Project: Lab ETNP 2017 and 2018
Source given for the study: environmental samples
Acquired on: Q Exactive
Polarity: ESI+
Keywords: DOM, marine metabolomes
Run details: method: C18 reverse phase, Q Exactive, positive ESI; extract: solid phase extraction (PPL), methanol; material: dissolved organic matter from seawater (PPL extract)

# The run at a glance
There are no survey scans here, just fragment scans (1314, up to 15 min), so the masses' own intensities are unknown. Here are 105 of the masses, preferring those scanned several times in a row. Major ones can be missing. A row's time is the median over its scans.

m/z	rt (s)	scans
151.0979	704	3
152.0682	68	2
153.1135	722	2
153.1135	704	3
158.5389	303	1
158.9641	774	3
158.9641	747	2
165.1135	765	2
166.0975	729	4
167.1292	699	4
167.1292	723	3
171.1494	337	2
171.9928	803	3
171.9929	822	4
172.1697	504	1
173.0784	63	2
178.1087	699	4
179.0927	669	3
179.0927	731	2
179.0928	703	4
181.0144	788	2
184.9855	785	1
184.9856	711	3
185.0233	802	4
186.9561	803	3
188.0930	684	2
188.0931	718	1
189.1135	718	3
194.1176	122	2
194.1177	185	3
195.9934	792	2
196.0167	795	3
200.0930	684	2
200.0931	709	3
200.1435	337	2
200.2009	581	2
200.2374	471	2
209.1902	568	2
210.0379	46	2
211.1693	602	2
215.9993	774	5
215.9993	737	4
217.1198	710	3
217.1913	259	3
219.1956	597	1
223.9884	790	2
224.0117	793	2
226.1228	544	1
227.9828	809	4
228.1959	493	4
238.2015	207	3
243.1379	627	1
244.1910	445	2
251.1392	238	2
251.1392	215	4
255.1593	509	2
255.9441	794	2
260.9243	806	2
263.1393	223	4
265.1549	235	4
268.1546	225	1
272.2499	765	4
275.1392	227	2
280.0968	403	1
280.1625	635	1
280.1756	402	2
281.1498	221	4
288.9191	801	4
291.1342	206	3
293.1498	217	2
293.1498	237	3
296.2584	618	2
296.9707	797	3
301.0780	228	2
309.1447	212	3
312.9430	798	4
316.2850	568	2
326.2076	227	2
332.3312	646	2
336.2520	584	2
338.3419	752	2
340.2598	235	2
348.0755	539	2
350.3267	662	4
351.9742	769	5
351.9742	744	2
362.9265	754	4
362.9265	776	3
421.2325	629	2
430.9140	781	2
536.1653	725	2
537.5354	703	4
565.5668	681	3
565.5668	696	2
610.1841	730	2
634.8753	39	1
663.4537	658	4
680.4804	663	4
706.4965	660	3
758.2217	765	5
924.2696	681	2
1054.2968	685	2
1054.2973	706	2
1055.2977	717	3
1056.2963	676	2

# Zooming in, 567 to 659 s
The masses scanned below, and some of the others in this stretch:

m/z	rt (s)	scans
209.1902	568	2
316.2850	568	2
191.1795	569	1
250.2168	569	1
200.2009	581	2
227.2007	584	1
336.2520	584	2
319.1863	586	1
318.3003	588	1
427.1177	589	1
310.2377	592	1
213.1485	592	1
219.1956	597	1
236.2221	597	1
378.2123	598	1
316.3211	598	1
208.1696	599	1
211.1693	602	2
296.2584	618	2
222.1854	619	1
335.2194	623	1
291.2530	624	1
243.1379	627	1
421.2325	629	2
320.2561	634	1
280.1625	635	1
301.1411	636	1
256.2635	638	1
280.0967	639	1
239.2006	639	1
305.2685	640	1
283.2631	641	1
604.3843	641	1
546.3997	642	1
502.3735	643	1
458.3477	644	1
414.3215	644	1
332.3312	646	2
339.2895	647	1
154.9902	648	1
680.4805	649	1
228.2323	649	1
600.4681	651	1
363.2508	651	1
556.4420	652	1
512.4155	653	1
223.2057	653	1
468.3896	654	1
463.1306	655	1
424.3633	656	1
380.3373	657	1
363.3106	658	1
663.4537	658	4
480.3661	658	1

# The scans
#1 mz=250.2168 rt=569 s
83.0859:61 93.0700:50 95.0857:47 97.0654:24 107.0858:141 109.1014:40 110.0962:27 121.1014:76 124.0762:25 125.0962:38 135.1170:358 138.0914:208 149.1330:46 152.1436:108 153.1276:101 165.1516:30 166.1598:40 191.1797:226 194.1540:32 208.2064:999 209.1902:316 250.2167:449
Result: Composition C16H28NO+; not identified further. Estimated probability 0.99.
Assigned peaks: m/z 250.2167 precursor | m/z 209.1902 C14H25O+ (C2H3N lost) | m/z 208.2064 C14H26N+ (C2H2O lost) | m/z 191.1797 C14H23+ (C2H5NO lost) | m/z 166.1598 C11H20N+ (C5H8O lost) | m/z 153.1276 C10H17O+ (C6H11N lost) | m/z 152.1436 C10H18N+ (C6H10O lost) | m/z 149.1330 C11H17+ | m/z 138.0914 C8H12NO+ | m/z 135.1170 C10H15+ | m/z 121.1014 C9H13+ | m/z 109.1014 C8H13+ | m/z 107.0858 C8H11+ | m/z 95.0857 C7H11+ | m/z 93.0700 C7H9+ | m/z 83.0859 C6H11+

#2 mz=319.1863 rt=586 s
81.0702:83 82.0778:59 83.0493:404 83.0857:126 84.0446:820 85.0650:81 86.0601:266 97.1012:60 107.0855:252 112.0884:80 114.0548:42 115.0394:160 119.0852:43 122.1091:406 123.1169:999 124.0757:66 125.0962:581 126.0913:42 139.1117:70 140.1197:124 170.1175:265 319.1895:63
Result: C14H27N2O6+; most likely C14H23NO6 as [M+NH4]+. No structure assigned. Estimated probability 0.90. Class: Fatty Acyls. Another ion of the same compound would help confirm this.
Assigned peaks: m/z 319.1895 precursor | m/z 170.1175 C9H16NO2+ | m/z 139.1117 C9H15O+ | m/z 126.0913 C7H12NO+ | m/z 125.0962 C8H13O+ | m/z 124.0757 C7H10NO+ | m/z 123.1169 C9H15+ | m/z 119.0852 C9H11+ | m/z 115.0394 C5H7O3+ | m/z 114.0548 C5H8NO2+ | m/z 107.0855 C8H11+ | m/z 97.1012 C7H13+ | m/z 86.0601 C4H8NO+ | m/z 85.0650 C5H9O+ | m/z 84.0446 C4H6NO+ | m/z 83.0857 C6H11+ | m/z 83.0493 C5H7O+ | m/z 81.0702 C6H9+

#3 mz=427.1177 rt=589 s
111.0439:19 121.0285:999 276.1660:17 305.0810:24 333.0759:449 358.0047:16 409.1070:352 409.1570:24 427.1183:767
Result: Ion formula probably C26H19O6+. Estimated probability 0.56.
Assigned peaks: m/z 427.1183 precursor | m/z 409.1070 C26H17O5+ (H2O lost) | m/z 333.0759 C20H13O5+ (C6H6O lost) | m/z 121.0285 C7H5O2+

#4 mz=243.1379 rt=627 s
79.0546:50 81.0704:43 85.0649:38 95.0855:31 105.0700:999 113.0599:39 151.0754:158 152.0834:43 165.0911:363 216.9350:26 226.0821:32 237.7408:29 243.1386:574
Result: Composition C16H19O2+; not identified further. Estimated probability 1.00. Class: Stilbenes.
Assigned peaks: m/z 243.1386 precursor | m/z 165.0911 C10H13O2+ (C6H6 lost) | m/z 151.0754 C9H11O2+ (C7H8 lost) | m/z 105.0700 C8H9+ | m/z 81.0704 C6H9+ | m/z 79.0546 C6H7+

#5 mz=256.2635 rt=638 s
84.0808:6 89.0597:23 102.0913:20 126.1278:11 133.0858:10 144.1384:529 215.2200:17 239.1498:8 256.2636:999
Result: C16H34NO+; most likely C16H33NO as [M+H]+. No structure assigned. Estimated probability 0.93. Class: Fatty Acyls.
Possible structures for C16H33NO [M+H]+ (probability): 0.17 N-octyloctanamide, CCCCCCCCNC(=O)CCCCCCC | 0.03 N-(6-methylheptyl)octanamide, CCCCCCCC(=O)NCCCCCC(C)C | 0.80 none of these
Assigned peaks: m/z 256.2636 precursor | m/z 144.1384 C8H18NO+

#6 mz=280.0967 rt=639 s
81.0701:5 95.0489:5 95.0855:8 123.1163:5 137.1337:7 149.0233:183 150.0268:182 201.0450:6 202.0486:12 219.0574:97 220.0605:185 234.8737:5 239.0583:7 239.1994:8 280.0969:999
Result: Composition C18H16OP+; not identified further. What was isolated is the M+1 isotope of that ion.

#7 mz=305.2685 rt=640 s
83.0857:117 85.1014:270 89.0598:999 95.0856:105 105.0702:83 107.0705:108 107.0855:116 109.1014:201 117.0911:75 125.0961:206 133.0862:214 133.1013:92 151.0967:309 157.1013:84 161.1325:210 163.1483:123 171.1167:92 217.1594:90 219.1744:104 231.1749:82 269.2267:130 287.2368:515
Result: Tentatively 2-[2-(2-undecoxyethoxy)ethoxy]ethanol, CCCCCCCCCCCOCCOCCOCCO or a related isomer (C17H36O4, [M+H]+). A better scan would help confirm this. Estimated probability 0.53.
Assigned peaks: m/z 163.1483 C12H19+ | m/z 161.1325 C12H17+ | m/z 151.0967 C6H15O4+ | m/z 133.1013 C10H13+ | m/z 125.0961 C8H13O+ | m/z 117.0911 C6H13O2+ | m/z 109.1014 C8H13+ | m/z 107.0855 C8H11+ | m/z 107.0705 C4H11O3+ | m/z 105.0702 C8H9+ | m/z 95.0856 C7H11+ | m/z 85.1014 C6H13+ | m/z 83.0857 C6H11+

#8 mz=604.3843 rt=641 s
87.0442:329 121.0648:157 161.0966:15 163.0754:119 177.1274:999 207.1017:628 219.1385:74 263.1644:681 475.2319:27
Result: [M+NH4]+ of C34H50O8, probably Cc1cc(CCC(=O)OCCOCCOCCOC(=O)CCc2cc(C)c(O)c(C(C)(C)C)c2)cc(C(C)(C)C)c1O. Estimated probability 0.85. Class: Benzene and substituted derivatives.
Possible structures for C34H50O8 [M+NH4]+ (probability): 0.85 Cc1cc(CCC(=O)OCCOCCOCCOC(=O)CCc2cc(C)c(O)c(C(C)(C)C)c2)cc(C(C)(C)C)c1O | 0.15 none of these
Assigned peaks: m/z 263.1644 C16H23O3+ (*CCOC(=O)CCc1cc(C)c(O)c(C(C)(C)C)c1) | m/z 219.1385 C14H19O2+ (*C(=O)CCc1cc(C)c(O)c(C(C)(C)C)c1) | m/z 207.1017 C12H15O3+ | m/z 177.1274 C12H17O+ (*Cc1cc(C)c(O)c(C(C)(C)C)c1) | m/z 163.0754 C10H11O2+ | m/z 121.0648 C8H9O+ | m/z 87.0442 C4H7O2+

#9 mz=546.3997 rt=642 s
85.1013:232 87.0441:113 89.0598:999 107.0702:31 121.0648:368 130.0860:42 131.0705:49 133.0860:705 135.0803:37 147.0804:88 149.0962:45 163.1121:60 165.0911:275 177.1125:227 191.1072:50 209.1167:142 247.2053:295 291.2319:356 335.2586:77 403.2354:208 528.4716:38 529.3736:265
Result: Tentatively CCCCCCCCCc1ccc(OCCOCCOCCOCCOCCOCCOCCO)cc1 or a related isomer (C29H52O8, [M+NH4]+). Estimated probability 0.52. Class: Benzene and substituted derivatives.
Possible structures for C29H52O8 [M+NH4]+ (probability): 0.22 CCCCCCCCCc1ccc(OCCOCCOCCOCCOCCOCCOCCO)cc1 | 0.18 CCCCCCC(C)(C)c1ccc(OCCOCCOCCOCCOCCOCCOCCO)cc1 | 0.60 none of these
Assigned peaks: m/z 529.3736 C29H53O8+ (NH3 lost) | m/z 291.2319 C19H31O2+ | m/z 247.2053 C17H27O+ | m/z 209.1167 C12H17O3+ | m/z 191.1072 C12H15O2+ | m/z 165.0911 C10H13O2+ | m/z 163.1121 C11H15O+ | m/z 149.0962 C10H13O+ | m/z 147.0804 C10H11O+ | m/z 131.0705 C6H11O3+ | m/z 121.0648 C8H9O+ | m/z 87.0441 C4H7O2+ | m/z 85.1013 C6H13+

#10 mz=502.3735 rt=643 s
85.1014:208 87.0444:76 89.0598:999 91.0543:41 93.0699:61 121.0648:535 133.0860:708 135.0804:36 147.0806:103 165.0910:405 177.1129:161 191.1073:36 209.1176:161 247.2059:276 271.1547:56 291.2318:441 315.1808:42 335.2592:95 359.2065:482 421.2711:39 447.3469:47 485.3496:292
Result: C27H52NO7+; most likely C27H48O7 as [M+NH4]+. No structure assigned. Estimated probability 1.00. Class: Benzene and substituted derivatives.
Possible structures for C27H48O7 [M+NH4]+ (probability): 0.21 CCCCCCC(C)(C)c1ccc(OCCOCCOCCOCCOCCOCCO)cc1 | 0.14 CCCCCCCCCc1ccc(OCCOCCOCCOCCOCCOCCO)cc1 | 0.65 none of these
Assigned peaks: m/z 359.2065 C18H31O7+ | m/z 315.1808 C16H27O6+ | m/z 271.1547 C14H23O5+ | m/z 247.2059 C17H27O+ | m/z 209.1176 C12H17O3+ | m/z 165.0910 C10H13O2+ | m/z 147.0806 C10H11O+ | m/z 121.0648 C8H9O+ | m/z 93.0699 C7H9+ | m/z 91.0543 C7H7+ | m/z 87.0444 C4H7O2+ | m/z 85.1014 C6H13+

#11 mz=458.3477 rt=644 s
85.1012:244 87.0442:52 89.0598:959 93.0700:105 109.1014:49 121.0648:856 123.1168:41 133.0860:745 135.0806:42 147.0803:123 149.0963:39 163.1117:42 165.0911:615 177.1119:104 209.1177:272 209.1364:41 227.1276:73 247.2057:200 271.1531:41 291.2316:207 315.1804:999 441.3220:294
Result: C25H48NO6+; most likely C25H44O6 as [M+NH4]+. No structure assigned. Estimated probability 1.00. Class: Benzene and substituted derivatives.
Possible structures for C25H44O6 [M+NH4]+ (probability): 0.28 CCCCCCC(C)(C)c1ccc(OCCOCCOCCOCCOCCO)cc1 | 0.14 CCCCCCCCCc1ccc(OCCOCCOCCOCCOCCO)cc1 | 0.58 none of these
Assigned peaks: m/z 441.3220 C25H45O6+ (NH3 lost) | m/z 315.1804 C16H27O6+ | m/z 247.2057 C17H27O+ | m/z 227.1276 C12H19O4+ | m/z 209.1177 C12H17O3+ | m/z 165.0911 C10H13O2+ | m/z 163.1117 C11H15O+ | m/z 147.0803 C10H11O+ | m/z 135.0806 C9H11O+ | m/z 123.1168 C9H15+ | m/z 121.0648 C8H9O+ | m/z 109.1014 C8H13+ | m/z 93.0700 C7H9+ | m/z 87.0442 C4H7O2+ | m/z 85.1012 C6H13+

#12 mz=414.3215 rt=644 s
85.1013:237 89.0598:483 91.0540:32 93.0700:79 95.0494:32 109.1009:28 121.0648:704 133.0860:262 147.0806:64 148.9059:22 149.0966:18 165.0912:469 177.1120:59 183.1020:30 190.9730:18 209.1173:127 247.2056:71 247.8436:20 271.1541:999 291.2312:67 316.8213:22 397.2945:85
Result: C23H44NO5+; most likely C23H40O5 as [M+NH4]+. No structure assigned. Estimated probability 1.00.
Assigned peaks: m/z 397.2945 C23H41O5+ (NH3 lost) | m/z 271.1541 C14H23O5+ | m/z 209.1173 C12H17O3+ | m/z 165.0912 C10H13O2+ | m/z 147.0806 C10H11O+ | m/z 121.0648 C8H9O+ | m/z 93.0700 C7H9+ | m/z 85.1013 C6H13+

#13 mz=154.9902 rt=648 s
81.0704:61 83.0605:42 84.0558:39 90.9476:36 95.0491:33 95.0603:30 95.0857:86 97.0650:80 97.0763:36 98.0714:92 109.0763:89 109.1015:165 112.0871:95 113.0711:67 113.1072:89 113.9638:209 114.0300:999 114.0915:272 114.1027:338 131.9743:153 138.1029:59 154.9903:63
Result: No formula scored well. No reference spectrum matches.

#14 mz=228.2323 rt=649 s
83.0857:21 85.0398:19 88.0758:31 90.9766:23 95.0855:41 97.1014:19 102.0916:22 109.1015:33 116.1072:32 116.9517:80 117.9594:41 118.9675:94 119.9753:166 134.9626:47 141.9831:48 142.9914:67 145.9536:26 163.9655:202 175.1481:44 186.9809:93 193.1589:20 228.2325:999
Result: Composition C14H30NO+; not identified further.

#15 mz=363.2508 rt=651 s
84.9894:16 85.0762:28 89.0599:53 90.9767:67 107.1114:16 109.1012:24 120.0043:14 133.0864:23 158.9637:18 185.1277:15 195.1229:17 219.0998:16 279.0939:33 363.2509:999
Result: Ion formula probably C20H36NaO4+. A better scan would help confirm this.

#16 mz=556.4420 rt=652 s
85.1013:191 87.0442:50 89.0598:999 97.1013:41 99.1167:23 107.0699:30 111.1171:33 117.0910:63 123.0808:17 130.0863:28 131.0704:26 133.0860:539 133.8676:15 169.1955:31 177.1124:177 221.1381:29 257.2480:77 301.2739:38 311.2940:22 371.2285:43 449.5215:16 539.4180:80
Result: Tentatively Octaethylene glycol monododecyl ether, CCCCCCCCCCCCOCCOCCOCCOCCOCCOCCOCCOCCO or a related isomer (C28H58O9, [M+NH4]+). Estimated probability 0.58.
Assigned peaks: m/z 371.2285 C16H35O9+ | m/z 257.2480 C16H33O2+ | m/z 177.1124 C8H17O4+ | m/z 133.0860 C6H13O3+ | m/z 117.0910 C6H13O2+ | m/z 97.1013 C7H13+ | m/z 89.0598 C4H9O2+ | m/z 87.0442 C4H7O2+ | m/z 85.1013 C6H13+

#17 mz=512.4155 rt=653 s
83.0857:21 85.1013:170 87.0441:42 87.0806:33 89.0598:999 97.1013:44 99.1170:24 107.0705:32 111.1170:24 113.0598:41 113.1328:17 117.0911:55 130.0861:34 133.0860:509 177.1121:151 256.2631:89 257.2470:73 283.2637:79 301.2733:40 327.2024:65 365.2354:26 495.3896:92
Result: Tentatively Dodecylheptaglycol, CCCCCCCCCCCCOCCOCCOCCOCCOCCOCCOCCO or a related isomer (C26H54O8, [M+NH4]+). Estimated probability 0.70. Class: Organooxygen compounds.
Assigned peaks: m/z 495.3896 C26H55O8+ (NH3 lost) | m/z 327.2024 C14H31O8+ | m/z 257.2470 C16H33O2+ | m/z 256.2631 C16H34NO+ | m/z 177.1121 C8H17O4+ | m/z 133.0860 C6H13O3+ | m/z 117.0911 C6H13O2+ | m/z 113.0598 C6H9O2+ | m/z 97.1013 C7H13+ | m/z 89.0598 C4H9O2+ | m/z 87.0441 C4H7O2+ | m/z 85.1013 C6H13+

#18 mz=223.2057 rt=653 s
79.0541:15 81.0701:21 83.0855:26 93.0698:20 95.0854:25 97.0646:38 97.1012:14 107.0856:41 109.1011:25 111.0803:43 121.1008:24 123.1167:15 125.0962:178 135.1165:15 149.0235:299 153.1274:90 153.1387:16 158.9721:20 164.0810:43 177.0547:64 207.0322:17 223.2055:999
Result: C15H27O+; most likely C15H26O as [M+H]+. No structure assigned.

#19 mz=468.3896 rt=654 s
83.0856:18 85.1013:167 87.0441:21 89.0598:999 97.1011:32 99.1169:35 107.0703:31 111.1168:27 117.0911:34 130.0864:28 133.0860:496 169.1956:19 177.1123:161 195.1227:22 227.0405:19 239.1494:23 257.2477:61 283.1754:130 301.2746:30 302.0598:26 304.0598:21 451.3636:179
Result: C24H54NO7+; most likely C24H50O7 as [M+NH4]+. No structure assigned. Estimated probability 0.81. Class: Organooxygen compounds.
Possible structures for C24H50O7 [M+NH4]+ (probability): 0.38 Hexaethylene glycol monododecyl ether, CCCCCCCCCCCCOCCOCCOCCOCCOCCOCCO | 0.05 CCCCCCCCCCC(C)OCCOCCOCCOCCOCCOCCO (in silico) | 0.57 none of these
Assigned peaks: m/z 451.3636 C24H51O7+ (NH3 lost) | m/z 283.1754 C12H27O7+ | m/z 257.2477 C16H33O2+ | m/z 85.1013 C6H13+

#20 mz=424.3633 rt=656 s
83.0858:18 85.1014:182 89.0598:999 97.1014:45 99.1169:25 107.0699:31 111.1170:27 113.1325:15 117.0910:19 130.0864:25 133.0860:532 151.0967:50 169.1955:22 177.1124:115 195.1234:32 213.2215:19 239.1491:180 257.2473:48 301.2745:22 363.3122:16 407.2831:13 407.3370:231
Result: [M+NH4]+ of C22H46O6; probably Laureth-5, CCCCCCCCCCCCOCCOCCOCCOCCOCCO or a near isomer. Estimated probability 0.82.
Assigned peaks: m/z 407.3370 C22H47O6+ (NH3 lost) | m/z 239.1491 C10H23O6+ | m/z 151.0967 C6H15O4+ | m/z 97.1014 C7H13+ | m/z 85.1014 C6H13+

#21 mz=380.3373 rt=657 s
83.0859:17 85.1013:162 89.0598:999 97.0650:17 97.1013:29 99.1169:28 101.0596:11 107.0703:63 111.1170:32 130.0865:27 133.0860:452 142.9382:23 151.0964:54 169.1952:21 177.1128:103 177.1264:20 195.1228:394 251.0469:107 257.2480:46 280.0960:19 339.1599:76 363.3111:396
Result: [M+NH4]+ of C20H42O5; probably 3,6,9,12-Tetraoxatetracosan-1-ol, CCCCCCCCCCCCOCCOCCOCCOCCO or a near isomer. Estimated probability 0.82. Class: Organooxygen compounds.
Assigned peaks: m/z 363.3111 C20H43O5+ (NH3 lost) | m/z 195.1228 C8H19O5+ | m/z 151.0964 C6H15O4+ | m/z 107.0703 C4H11O3+ | m/z 85.1013 C6H13+

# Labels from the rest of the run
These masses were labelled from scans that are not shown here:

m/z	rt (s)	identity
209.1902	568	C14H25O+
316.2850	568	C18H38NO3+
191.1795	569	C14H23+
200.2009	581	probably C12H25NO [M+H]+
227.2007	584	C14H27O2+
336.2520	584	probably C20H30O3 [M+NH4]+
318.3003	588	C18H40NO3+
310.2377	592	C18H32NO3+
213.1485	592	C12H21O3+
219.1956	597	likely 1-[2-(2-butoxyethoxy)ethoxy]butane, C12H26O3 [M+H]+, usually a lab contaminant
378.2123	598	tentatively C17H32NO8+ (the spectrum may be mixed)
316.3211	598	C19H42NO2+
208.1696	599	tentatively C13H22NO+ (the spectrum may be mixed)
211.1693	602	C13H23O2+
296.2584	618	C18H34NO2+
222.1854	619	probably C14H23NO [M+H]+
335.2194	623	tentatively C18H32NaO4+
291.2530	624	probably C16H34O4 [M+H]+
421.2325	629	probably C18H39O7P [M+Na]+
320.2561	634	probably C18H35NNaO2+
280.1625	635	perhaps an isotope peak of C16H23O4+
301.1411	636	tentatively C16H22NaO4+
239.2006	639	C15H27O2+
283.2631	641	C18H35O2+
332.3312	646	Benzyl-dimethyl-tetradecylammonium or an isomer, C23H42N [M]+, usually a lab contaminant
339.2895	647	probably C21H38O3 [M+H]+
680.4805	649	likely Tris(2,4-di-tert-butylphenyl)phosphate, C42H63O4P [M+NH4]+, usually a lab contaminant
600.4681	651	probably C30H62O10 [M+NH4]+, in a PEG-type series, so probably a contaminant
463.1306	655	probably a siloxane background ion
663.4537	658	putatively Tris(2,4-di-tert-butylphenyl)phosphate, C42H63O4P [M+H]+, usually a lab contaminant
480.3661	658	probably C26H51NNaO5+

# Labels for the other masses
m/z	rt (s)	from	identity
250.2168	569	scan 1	C16H28NO+
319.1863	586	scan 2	probably C14H23NO6 [M+NH4]+
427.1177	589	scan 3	tentatively C26H19O6+
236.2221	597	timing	probably [M+NH4]+ of the molecule that gives 219.1956 (likely 1-[2-(2-butoxyethoxy)ethoxy]butane), usually a lab contaminant
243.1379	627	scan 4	C16H19O2+
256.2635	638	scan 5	probably C16H33NO [M+H]+
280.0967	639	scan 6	perhaps an isotope peak of C18H16OP+
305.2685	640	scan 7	tentatively 2-[2-(2-undecoxyethoxy)ethoxy]ethanol or an isomer, C17H36O4 [M+H]+, usually a lab contaminant
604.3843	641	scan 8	likely Cc1cc(CCC(=O)OCCOCCOCCOC(=O)CCc2cc(C)c(O)c(C(C)(C)C)c2)cc(C(C)(C)C)c1O, C34H50O8 [M+NH4]+, usually a lab contaminant
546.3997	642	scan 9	tentatively CCCCCCCCCc1ccc(OCCOCCOCCOCCOCCOCCOCCO)cc1 or an isomer, C29H52O8 [M+NH4]+, usually a lab contaminant
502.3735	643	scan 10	probably C27H48O7 [M+NH4]+, in a PEG-type series, so probably a contaminant
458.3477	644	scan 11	probably C25H44O6 [M+NH4]+, in a PEG-type series, so probably a contaminant
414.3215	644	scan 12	probably C23H40O5 [M+NH4]+, in a PEG-type series, so probably a contaminant
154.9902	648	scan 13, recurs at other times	unknown (perhaps background, or a peak's tail)
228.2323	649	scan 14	probably C14H30NO+
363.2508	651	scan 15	tentatively C20H36NaO4+
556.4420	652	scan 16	tentatively Octaethylene glycol monododecyl ether or an isomer, C28H58O9 [M+NH4]+, usually a lab contaminant
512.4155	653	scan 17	tentatively Dodecylheptaglycol or an isomer, C26H54O8 [M+NH4]+, usually a lab contaminant
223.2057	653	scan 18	probably C15H26O [M+H]+
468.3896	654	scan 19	probably C24H50O7 [M+NH4]+, in a PEG-type series, so probably a contaminant
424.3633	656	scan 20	likely Laureth-5 or an isomer, C22H46O6 [M+NH4]+, usually a lab contaminant
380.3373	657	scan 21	likely 3,6,9,12-Tetraoxatetracosan-1-ol or an isomer, C20H42O5 [M+NH4]+, usually a lab contaminant
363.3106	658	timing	probably [M+H]+ of the molecule that gives 380.3373 (likely 3,6,9,12-Tetraoxatetracosan-1-ol or an isomer), usually a lab contaminant

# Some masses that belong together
- At 597 s, 2 masses probably come from one molecule, likely 1-[2-(2-butoxyethoxy)ethoxy]butane (C12H26O3), usually a lab contaminant: 219.1956 [M+H]+ and 236.2221 [M+NH4]+.
- At 657 s, 2 masses probably come from one molecule, likely 3,6,9,12-Tetraoxatetracosan-1-ol or an isomer (C20H42O5), usually a lab contaminant: 380.3373 [M+NH4]+ and 363.3106 [M+H]+.